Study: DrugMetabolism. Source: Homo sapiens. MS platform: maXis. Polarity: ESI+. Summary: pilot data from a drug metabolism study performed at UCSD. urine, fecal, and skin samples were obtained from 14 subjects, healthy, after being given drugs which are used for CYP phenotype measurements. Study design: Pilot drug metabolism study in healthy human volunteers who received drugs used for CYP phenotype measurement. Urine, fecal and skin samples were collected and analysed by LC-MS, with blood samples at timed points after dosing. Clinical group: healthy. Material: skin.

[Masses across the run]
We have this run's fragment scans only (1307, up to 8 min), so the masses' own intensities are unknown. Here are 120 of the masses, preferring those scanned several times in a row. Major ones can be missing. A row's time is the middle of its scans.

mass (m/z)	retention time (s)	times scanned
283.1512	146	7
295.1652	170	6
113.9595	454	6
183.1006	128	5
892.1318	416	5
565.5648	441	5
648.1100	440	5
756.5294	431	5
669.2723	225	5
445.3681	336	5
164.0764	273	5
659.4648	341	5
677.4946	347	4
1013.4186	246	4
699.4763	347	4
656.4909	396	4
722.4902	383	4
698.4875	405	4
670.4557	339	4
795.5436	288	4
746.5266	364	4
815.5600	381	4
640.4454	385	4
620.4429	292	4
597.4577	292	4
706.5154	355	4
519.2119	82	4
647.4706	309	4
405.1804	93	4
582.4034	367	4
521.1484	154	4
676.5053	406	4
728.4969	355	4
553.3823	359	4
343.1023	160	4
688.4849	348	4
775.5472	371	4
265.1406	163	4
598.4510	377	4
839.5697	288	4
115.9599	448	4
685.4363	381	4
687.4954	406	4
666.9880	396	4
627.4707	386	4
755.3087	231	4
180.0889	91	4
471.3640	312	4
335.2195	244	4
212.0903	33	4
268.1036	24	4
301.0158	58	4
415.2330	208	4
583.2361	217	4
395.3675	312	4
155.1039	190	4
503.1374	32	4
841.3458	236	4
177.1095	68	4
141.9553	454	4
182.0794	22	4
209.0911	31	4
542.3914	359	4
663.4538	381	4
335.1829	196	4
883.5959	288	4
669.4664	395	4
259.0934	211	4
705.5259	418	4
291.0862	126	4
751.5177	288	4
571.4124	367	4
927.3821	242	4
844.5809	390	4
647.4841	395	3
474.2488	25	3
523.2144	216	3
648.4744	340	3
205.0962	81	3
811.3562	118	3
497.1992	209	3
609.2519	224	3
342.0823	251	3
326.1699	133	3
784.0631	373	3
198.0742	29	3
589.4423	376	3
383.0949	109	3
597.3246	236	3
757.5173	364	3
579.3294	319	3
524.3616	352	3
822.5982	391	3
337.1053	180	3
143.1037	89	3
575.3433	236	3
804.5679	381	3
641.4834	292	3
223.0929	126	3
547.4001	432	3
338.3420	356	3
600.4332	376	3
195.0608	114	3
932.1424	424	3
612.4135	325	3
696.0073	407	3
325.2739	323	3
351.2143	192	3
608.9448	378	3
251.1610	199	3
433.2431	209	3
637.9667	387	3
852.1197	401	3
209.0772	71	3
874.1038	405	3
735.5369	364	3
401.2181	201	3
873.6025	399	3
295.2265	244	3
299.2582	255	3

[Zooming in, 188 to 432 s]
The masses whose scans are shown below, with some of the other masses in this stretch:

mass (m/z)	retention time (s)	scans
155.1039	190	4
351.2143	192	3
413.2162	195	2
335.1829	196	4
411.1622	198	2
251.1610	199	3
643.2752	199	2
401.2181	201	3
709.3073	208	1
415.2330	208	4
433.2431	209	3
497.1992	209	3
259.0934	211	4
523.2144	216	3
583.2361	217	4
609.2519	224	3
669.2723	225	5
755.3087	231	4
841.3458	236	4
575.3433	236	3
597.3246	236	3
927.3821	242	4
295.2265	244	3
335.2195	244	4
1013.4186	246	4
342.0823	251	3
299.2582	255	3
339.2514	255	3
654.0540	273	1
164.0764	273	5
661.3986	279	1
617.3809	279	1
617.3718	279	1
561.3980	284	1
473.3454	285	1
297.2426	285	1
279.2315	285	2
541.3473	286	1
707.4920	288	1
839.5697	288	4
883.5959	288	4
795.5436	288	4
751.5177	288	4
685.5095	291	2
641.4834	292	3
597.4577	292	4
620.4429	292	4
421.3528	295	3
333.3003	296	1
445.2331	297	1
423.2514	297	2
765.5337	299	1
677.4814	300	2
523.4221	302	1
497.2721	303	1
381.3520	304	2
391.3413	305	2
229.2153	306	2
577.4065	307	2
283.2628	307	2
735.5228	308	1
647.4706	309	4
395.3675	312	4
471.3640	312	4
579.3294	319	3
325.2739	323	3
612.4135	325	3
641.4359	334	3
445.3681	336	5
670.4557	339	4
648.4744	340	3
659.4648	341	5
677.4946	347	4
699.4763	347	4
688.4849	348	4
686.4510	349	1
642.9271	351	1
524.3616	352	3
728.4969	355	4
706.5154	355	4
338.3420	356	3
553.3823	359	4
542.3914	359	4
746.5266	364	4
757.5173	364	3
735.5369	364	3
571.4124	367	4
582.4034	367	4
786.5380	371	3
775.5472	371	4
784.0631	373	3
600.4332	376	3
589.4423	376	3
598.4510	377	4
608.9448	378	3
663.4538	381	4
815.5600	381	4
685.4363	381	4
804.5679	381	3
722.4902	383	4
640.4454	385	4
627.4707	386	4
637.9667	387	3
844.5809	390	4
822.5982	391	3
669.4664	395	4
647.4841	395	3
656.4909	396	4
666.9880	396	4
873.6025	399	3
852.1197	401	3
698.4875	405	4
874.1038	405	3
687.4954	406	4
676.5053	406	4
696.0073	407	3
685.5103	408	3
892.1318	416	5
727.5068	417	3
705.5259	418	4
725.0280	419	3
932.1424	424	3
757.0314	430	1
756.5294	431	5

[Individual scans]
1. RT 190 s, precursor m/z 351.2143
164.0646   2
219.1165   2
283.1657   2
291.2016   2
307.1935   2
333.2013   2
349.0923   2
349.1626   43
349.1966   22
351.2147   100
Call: Best ion formula, uncertain: C18H32NaO5+. This scan alone may not settle the call.

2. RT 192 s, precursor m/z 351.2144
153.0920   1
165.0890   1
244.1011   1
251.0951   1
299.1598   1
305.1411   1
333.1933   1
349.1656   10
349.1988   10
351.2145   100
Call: Best ion formula, uncertain: C18H32NaO5+. This scan alone may not settle the call.

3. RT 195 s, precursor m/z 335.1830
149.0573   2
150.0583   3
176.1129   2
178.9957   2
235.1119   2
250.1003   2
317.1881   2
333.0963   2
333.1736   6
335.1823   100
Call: Best ion formula, uncertain: C17H28NaO5+. This ion alone may not settle the call.

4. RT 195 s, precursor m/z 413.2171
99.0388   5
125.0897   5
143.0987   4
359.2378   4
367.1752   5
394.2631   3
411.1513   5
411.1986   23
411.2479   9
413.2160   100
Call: Best ion formula, uncertain: C19H34NaO8+. This ion alone may not settle the call.

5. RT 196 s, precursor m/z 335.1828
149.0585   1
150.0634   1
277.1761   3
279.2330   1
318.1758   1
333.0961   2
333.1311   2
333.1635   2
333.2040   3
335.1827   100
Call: Best ion formula, uncertain: C17H28NaO5+. This ion alone may not settle the call.

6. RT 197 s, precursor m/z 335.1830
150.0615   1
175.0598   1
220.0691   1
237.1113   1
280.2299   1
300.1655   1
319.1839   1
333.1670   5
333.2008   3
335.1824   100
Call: Best ion formula, uncertain: C17H28NaO5+. This ion alone may not settle the call.

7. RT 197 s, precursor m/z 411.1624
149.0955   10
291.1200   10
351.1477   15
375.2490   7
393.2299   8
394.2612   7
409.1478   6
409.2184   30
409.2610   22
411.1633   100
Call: Best ion formula, uncertain: C18H28NaO9+. This scan alone may not settle the call.

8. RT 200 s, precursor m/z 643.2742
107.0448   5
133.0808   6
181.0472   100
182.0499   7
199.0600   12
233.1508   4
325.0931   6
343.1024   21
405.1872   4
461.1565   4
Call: C34H43O12+; most likely C34H42O12 as [M+H]+. No structure assigned. Estimated probability 0.91. Likely class: Tannins.
Peak formulas, by exact mass: m/z 343.1024 C15H19O9+; m/z 325.0931 C15H17O8+; m/z 199.0600 C9H11O5+; m/z 181.0472 C9H9O4+
Candidates for C34H42O12 [M+H]+, with the chance of each: 19% COc1cc(C(=O)OCC2OC(OC(CCCCc3ccc(O)cc3)CCc3ccc(O)cc3)C(O)C(O)C2O)cc(OC)c1O (in silico); 81% not listed

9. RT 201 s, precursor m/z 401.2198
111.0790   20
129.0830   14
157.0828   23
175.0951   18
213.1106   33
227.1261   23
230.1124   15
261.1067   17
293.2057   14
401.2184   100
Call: Best ion formula, uncertain: C20H33O8+. This ion alone may not settle the call.

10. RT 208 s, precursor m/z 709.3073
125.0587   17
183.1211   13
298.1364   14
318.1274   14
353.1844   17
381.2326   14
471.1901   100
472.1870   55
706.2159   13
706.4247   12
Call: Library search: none. Formula: undetermined.

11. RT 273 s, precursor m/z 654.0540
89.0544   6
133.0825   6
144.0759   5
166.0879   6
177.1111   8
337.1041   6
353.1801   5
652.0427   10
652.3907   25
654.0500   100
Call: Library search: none. Formula: undetermined.

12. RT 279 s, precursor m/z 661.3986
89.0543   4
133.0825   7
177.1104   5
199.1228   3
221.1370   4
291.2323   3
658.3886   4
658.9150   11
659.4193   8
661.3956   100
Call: Best ion formula, uncertain: C30H61O15+.

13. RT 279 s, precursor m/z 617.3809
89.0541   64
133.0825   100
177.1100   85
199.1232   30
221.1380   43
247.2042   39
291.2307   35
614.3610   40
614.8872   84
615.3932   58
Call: Best ion formula, uncertain: C28H57O14+. This scan alone may not settle the call.

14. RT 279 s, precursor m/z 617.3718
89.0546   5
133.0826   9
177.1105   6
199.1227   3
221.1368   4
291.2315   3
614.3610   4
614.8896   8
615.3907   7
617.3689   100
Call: Best ion formula, uncertain: C28H57O14+. This scan alone may not settle the call.

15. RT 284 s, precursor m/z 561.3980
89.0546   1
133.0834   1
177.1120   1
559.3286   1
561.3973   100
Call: C28H58NaO9+; most likely C28H58O9 as [M+Na]+. No structure assigned.

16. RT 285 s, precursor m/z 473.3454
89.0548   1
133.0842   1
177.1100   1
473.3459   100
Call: Tentatively 2,2-dicyclohexyl-1,4,7,10,13,16,19-heptaoxacyclohenicosane, C1CCC(C2(C3CCCCC3)COCCOCCOCCOCCOCCOCCO2)CC1 (C26H48O7, [M+H]+). This scan alone may not settle the call. Estimated probability 0.63.
Candidates for C26H48O7 [M+H]+, with the chance of each: 63% 2,2-dicyclohexyl-1,4,7,10,13,16,19-heptaoxacyclohenicosane, C1CCC(C2(C3CCCCC3)COCCOCCOCCOCCOCCOCCO2)CC1; 37% not listed

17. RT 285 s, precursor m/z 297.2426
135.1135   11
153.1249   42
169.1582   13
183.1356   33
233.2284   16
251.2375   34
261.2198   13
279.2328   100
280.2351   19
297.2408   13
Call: C18H33O3+; most likely C18H32O3 as [M+H]+. No structure assigned. Estimated probability 0.85.
Peak formulas, by exact mass: m/z 297.2408 C18H33O3+ (precursor); m/z 279.2328 C18H31O2+ (H2O lost); m/z 261.2198 C18H29O+ (2 H2O lost); m/z 251.2375 C17H31O+ (CH2O2 lost); m/z 183.1356 C11H19O2+; m/z 169.1582 C11H21O+

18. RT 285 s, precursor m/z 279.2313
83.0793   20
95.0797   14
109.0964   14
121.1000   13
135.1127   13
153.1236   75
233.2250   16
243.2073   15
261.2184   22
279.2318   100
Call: Elutes with scan 17, and the two masses fit one molecule, C18H32O3, as [M+H]+ there and [M+H-H2O]+ here. That would make the ion C18H31O2+.

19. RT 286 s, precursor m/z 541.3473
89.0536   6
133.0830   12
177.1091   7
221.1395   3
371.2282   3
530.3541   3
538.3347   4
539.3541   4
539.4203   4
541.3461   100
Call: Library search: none. Formula: undetermined.

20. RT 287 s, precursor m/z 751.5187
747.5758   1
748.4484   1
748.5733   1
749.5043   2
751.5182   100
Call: Composition C37H76NaO13+; not identified further. This ion alone may not settle the call.

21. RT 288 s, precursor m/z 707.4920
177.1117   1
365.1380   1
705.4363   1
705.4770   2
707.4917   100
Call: Composition C35H72NaO12+; not identified further. This ion alone may not settle the call.

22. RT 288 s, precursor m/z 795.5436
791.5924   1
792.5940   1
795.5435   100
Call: Best ion formula, uncertain: C39H80NaO14+. This ion alone may not settle the call.

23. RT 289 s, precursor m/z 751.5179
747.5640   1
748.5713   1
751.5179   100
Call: Composition C37H76NaO13+; not identified further. This ion alone may not settle the call.

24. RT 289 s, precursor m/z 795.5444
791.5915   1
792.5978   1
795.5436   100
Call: Best ion formula, uncertain: C39H80NaO14+. This ion alone may not settle the call.

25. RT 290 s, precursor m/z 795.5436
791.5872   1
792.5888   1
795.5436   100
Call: Best ion formula, uncertain: C39H80NaO14+. This ion alone may not settle the call.

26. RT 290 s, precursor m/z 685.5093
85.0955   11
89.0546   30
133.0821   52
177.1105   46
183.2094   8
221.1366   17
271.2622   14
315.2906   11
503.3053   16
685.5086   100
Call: Best ion formula, uncertain: C35H73O12+. This scan alone may not settle the call.

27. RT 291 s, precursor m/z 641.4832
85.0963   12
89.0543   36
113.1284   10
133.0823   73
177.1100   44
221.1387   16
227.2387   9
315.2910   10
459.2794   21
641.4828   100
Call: Best ion formula, uncertain: C33H69O11+. This scan alone may not settle the call.

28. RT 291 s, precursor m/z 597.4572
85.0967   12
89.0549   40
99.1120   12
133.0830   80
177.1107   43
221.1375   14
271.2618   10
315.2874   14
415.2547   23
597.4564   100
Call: C31H65O10+; most likely C31H64O10 as [M+H]+. No structure assigned.

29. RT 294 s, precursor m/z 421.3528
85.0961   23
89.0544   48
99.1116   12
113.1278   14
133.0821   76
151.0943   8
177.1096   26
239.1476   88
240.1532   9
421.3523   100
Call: Composition C23H49O6+; not identified further. This scan alone may not settle the call.

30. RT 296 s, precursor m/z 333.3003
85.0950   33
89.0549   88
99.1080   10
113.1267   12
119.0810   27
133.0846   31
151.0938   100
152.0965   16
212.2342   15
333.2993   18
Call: C19H41O4+; most likely C19H40O4 as [M+H]+. No structure assigned. Some main peaks are unassigned, so the spectrum may be mixed.

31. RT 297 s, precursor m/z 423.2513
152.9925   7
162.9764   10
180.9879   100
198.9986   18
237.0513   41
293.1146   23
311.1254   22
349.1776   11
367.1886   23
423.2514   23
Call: Likely dibutyl 2-dibutoxyphosphorylbutanedioate, CCCCOC(=O)CC(C(=O)OCCCC)P(=O)(OCCCC)OCCCC (C20H39O7P, [M+H]+). Estimated probability 0.76.
Peak formulas, by exact mass: m/z 423.2514 C20H40O7P+ (precursor); m/z 367.1886 C16H32O7P+ (C4H8 lost); m/z 349.1776 C16H30O6P+ (C4H10O lost); m/z 311.1254 C12H24O7P+; m/z 293.1146 C12H22O6P+; m/z 237.0513 C8H14O6P+; m/z 198.9986 C4H8O7P+; m/z 180.9879 C4H6O6P+; m/z 152.9925 C3H6O5P+
Candidates for C20H39O7P [M+H]+, with the chance of each: 76% dibutyl 2-dibutoxyphosphorylbutanedioate, CCCCOC(=O)CC(C(=O)OCCCC)P(=O)(OCCCC)OCCCC; 24% not listed

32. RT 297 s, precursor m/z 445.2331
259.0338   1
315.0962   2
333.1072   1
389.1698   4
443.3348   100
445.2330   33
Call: Elutes with scan 31, and together they fit one molecule, C20H39O7P, as [M+H]+ there and [M+Na]+ here. That would make the ion C20H39NaO7P+.

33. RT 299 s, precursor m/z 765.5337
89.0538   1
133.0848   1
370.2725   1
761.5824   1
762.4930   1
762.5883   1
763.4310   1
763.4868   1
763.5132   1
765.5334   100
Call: Best ion formula, uncertain: C42H79NaO8P+. This ion alone may not settle the call.

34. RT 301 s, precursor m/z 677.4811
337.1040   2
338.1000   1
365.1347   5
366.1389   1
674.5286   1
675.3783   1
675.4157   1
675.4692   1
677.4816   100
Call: Best ion formula, uncertain: C34H70NaO11+. This ion alone may not settle the call.

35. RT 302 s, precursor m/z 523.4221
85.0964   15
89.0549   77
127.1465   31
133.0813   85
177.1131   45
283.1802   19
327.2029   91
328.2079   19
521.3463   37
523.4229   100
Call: Composition C28H59O8+; not identified further. This scan alone may not settle the call.

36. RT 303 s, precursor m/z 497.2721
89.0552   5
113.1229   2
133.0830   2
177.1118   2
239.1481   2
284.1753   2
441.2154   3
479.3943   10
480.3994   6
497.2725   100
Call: Composition C24H42NaO9+; not identified further. This ion alone may not settle the call.

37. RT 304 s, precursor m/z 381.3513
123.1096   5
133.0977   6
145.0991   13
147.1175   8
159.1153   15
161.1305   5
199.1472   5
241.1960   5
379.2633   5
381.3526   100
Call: Best ion formula, uncertain: C28H45+.

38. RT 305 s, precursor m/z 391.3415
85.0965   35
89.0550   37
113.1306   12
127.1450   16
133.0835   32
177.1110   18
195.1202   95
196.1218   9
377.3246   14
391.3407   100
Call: Best ion formula, uncertain: C22H47O5+. Estimated probability 0.65.
Peak formulas, by exact mass: m/z 391.3407 C22H47O5+ (precursor); m/z 377.3246 C21H45O5+ (CH2 lost); m/z 195.1202 C8H19O5+; m/z 113.1306 C8H17+
Candidates for C22H46O5 [M+H]+, with the chance of each: 43% 2-[2-[2-(2-tetradecoxyethoxy)ethoxy]ethoxy]ethanol, CCCCCCCCCCCCCCOCCOCCOCCOCCO; 3% 2-[2-[2-(2-tetradecan-6-yloxyethoxy)ethoxy]ethoxy]ethanol, CCCCCCCCC(CCCCC)OCCOCCOCCOCCO; 54% not listed

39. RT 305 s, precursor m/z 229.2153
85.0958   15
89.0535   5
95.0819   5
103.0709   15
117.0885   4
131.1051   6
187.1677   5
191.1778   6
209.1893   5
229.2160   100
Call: Composition C14H29O2+; not identified further. This scan alone may not settle the call.

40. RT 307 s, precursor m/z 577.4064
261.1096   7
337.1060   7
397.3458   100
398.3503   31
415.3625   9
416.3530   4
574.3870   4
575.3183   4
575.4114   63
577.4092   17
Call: Best ion formula, uncertain: C34H57O7+. This scan alone may not settle the call. Estimated probability 0.78.
Peak formulas, by exact mass: m/z 577.4092 C34H57O7+ (precursor); m/z 397.3458 C28H45O+; m/z 261.1096 C15H17O4+
Candidates for C34H56O7 [M+H]+, with the chance of each: 16% CC1CCC2(CC3CC4C5CCC6CC(OC7OC(CO)C(O)C(O)C7O)CCC6(C)C5CCC4(C)C3C2C)OC1; 10% CC(C)C(C)CCC(C)C1CCC2C3CC=C4CC(OC5OC(CO)C(O)C(O)C5O)CCC4(C)C3C(=O)CC12C; 74% not listed

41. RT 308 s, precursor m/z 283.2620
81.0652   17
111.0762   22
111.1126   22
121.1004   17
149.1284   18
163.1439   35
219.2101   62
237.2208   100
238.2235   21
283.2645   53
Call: Composition C18H35O2+; not identified further. This scan alone may not settle the call.

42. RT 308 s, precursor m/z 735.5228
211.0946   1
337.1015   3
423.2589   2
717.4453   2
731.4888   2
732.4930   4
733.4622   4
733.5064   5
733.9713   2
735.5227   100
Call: Best ion formula, uncertain: C37H76NaO12+. This ion alone may not settle the call.

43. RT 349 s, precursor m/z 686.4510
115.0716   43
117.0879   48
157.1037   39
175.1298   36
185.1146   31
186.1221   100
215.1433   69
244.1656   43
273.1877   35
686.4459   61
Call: Formula only (level 4): C33H58F3N9OS, [M+H]+.
Peak formulas, by exact mass: m/z 686.4459 C33H59F3N9OS+ (precursor); m/z 157.1037 C9H17S+

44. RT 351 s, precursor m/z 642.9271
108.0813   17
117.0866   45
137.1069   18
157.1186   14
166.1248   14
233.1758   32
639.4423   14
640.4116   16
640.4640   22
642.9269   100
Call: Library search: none. Formula: undetermined. Small ions: 137.1069 C8H13N2+, 108.0813 C7H10N+.

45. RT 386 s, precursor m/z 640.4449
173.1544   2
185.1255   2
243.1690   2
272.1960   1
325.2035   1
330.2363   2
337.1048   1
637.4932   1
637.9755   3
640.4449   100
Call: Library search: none. Formula: undetermined. Small ions: 173.1544 C10H21O2+.

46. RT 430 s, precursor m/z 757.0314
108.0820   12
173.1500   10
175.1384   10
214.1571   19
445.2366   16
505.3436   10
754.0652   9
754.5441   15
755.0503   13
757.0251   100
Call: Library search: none. Formula: undetermined. Small ions: 108.0820 C7H10N+.

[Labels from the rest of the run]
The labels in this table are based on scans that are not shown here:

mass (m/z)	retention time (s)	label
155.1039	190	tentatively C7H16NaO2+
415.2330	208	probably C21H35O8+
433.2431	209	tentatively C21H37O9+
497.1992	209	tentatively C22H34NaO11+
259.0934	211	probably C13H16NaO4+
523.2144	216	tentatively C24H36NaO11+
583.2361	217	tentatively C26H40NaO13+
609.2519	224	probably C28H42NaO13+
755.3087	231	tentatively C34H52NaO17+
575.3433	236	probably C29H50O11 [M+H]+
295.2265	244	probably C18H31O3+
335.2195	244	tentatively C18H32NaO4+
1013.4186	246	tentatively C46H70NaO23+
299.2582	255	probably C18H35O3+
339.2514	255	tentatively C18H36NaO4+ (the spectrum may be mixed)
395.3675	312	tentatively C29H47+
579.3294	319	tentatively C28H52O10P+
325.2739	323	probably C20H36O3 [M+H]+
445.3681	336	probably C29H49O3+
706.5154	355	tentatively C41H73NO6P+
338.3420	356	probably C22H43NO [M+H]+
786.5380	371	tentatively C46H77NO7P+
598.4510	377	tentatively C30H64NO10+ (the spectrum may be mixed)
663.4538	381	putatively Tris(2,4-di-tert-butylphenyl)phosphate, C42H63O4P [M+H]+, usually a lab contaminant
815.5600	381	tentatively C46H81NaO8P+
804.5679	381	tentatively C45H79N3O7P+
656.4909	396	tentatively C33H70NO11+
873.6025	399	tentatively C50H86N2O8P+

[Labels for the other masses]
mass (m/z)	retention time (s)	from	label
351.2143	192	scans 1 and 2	tentatively C18H32NaO5+
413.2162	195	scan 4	tentatively C19H34NaO8+
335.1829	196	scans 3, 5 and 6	tentatively C17H28NaO5+
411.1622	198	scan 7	tentatively C18H28NaO9+
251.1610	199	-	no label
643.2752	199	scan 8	probably C34H42O12 [M+H]+
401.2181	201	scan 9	tentatively C20H33O8+
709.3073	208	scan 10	no label
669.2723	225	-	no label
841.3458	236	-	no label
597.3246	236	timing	probably [M+Na]+ of the molecule that gives 575.3433 (C29H50O11)
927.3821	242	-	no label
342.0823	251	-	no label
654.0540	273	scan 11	no label
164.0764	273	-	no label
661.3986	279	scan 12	tentatively C30H61O15+, in a PEG-type series, so probably a contaminant
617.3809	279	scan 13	tentatively C28H57O14+
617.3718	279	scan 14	tentatively C28H57O14+, in a PEG-type series, so probably a contaminant
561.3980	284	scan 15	probably C28H58O9 [M+Na]+
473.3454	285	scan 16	tentatively 2,2-dicyclohexyl-1,4,7,10,13,16,19-heptaoxacyclohenicosane, C26H48O7 [M+H]+, usually a lab contaminant
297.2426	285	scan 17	probably C18H32O3 [M+H]+
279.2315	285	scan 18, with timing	probably [M+H-H2O]+ of the molecule that gives 297.2426 (C18H32O3)
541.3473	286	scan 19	no label
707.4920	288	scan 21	probably C35H72NaO12+
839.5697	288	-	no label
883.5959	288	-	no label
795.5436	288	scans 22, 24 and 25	tentatively C39H80NaO14+
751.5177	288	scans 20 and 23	probably C37H76NaO13+
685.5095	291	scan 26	tentatively C35H73O12+
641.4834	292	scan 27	tentatively C33H69O11+
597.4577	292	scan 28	probably C31H64O10 [M+H]+
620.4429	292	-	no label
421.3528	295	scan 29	probably C23H49O6+
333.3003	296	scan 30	probably C19H40O4 [M+H]+ (the spectrum may be mixed)
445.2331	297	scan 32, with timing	probably [M+Na]+ of the molecule that gives 423.2514 (likely dibutyl 2-dibutoxyphosphorylbutanedioate), usually a lab contaminant
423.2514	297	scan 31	likely dibutyl 2-dibutoxyphosphorylbutanedioate, C20H39O7P [M+H]+, usually a lab contaminant
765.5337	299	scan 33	tentatively C42H79NaO8P+
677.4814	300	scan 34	tentatively C34H70NaO11+
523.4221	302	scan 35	probably C28H59O8+
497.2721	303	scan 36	probably C24H42NaO9+
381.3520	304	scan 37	tentatively C28H45+
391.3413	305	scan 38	tentatively C22H47O5+
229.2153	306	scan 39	probably C14H29O2+
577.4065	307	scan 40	tentatively C34H57O7+
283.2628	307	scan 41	probably C18H35O2+
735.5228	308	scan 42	tentatively C37H76NaO12+
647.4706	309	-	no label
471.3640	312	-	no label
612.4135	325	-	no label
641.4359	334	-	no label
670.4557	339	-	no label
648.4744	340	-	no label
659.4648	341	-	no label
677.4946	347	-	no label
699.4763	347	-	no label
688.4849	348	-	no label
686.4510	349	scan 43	probably C33H58F3N9OS [M+H]+
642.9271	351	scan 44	no label
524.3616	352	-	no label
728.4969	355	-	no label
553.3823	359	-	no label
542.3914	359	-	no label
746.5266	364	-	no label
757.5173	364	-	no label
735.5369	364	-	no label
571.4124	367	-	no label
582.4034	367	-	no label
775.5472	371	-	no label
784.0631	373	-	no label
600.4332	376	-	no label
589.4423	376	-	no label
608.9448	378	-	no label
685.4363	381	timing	probably [M+Na]+ of the molecule that gives 663.4538 (putatively Tris(2,4-di-tert-butylphenyl)phosphate), usually a lab contaminant
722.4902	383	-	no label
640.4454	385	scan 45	no label
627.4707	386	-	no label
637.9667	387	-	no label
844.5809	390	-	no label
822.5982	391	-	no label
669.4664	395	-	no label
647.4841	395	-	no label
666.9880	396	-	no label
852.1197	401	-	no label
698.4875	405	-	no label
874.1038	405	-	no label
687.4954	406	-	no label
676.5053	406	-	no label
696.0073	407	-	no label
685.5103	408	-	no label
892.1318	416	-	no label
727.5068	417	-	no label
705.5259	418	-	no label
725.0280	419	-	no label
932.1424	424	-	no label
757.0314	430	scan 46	no label
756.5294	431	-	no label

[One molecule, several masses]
- At 236 s, 2 masses probably come from one molecule, C29H50O11: 575.3433 [M+H]+ and 597.3246 [M+Na]+.
- At 285 s, 2 masses probably come from one molecule, C18H32O3: 297.2426 [M+H]+ and 279.2315 [M+H-H2O]+.
- At 297 s, 2 masses probably come from one molecule, likely dibutyl 2-dibutoxyphosphorylbutanedioate (C20H39O7P), usually a lab contaminant: 423.2514 [M+H]+ and 445.2331 [M+Na]+.
- At 381 s, 2 masses probably come from one molecule, putatively Tris(2,4-di-tert-butylphenyl)phosphate (C42H63O4P), usually a lab contaminant: 663.4538 [M+H]+ and 685.4363 [M+Na]+.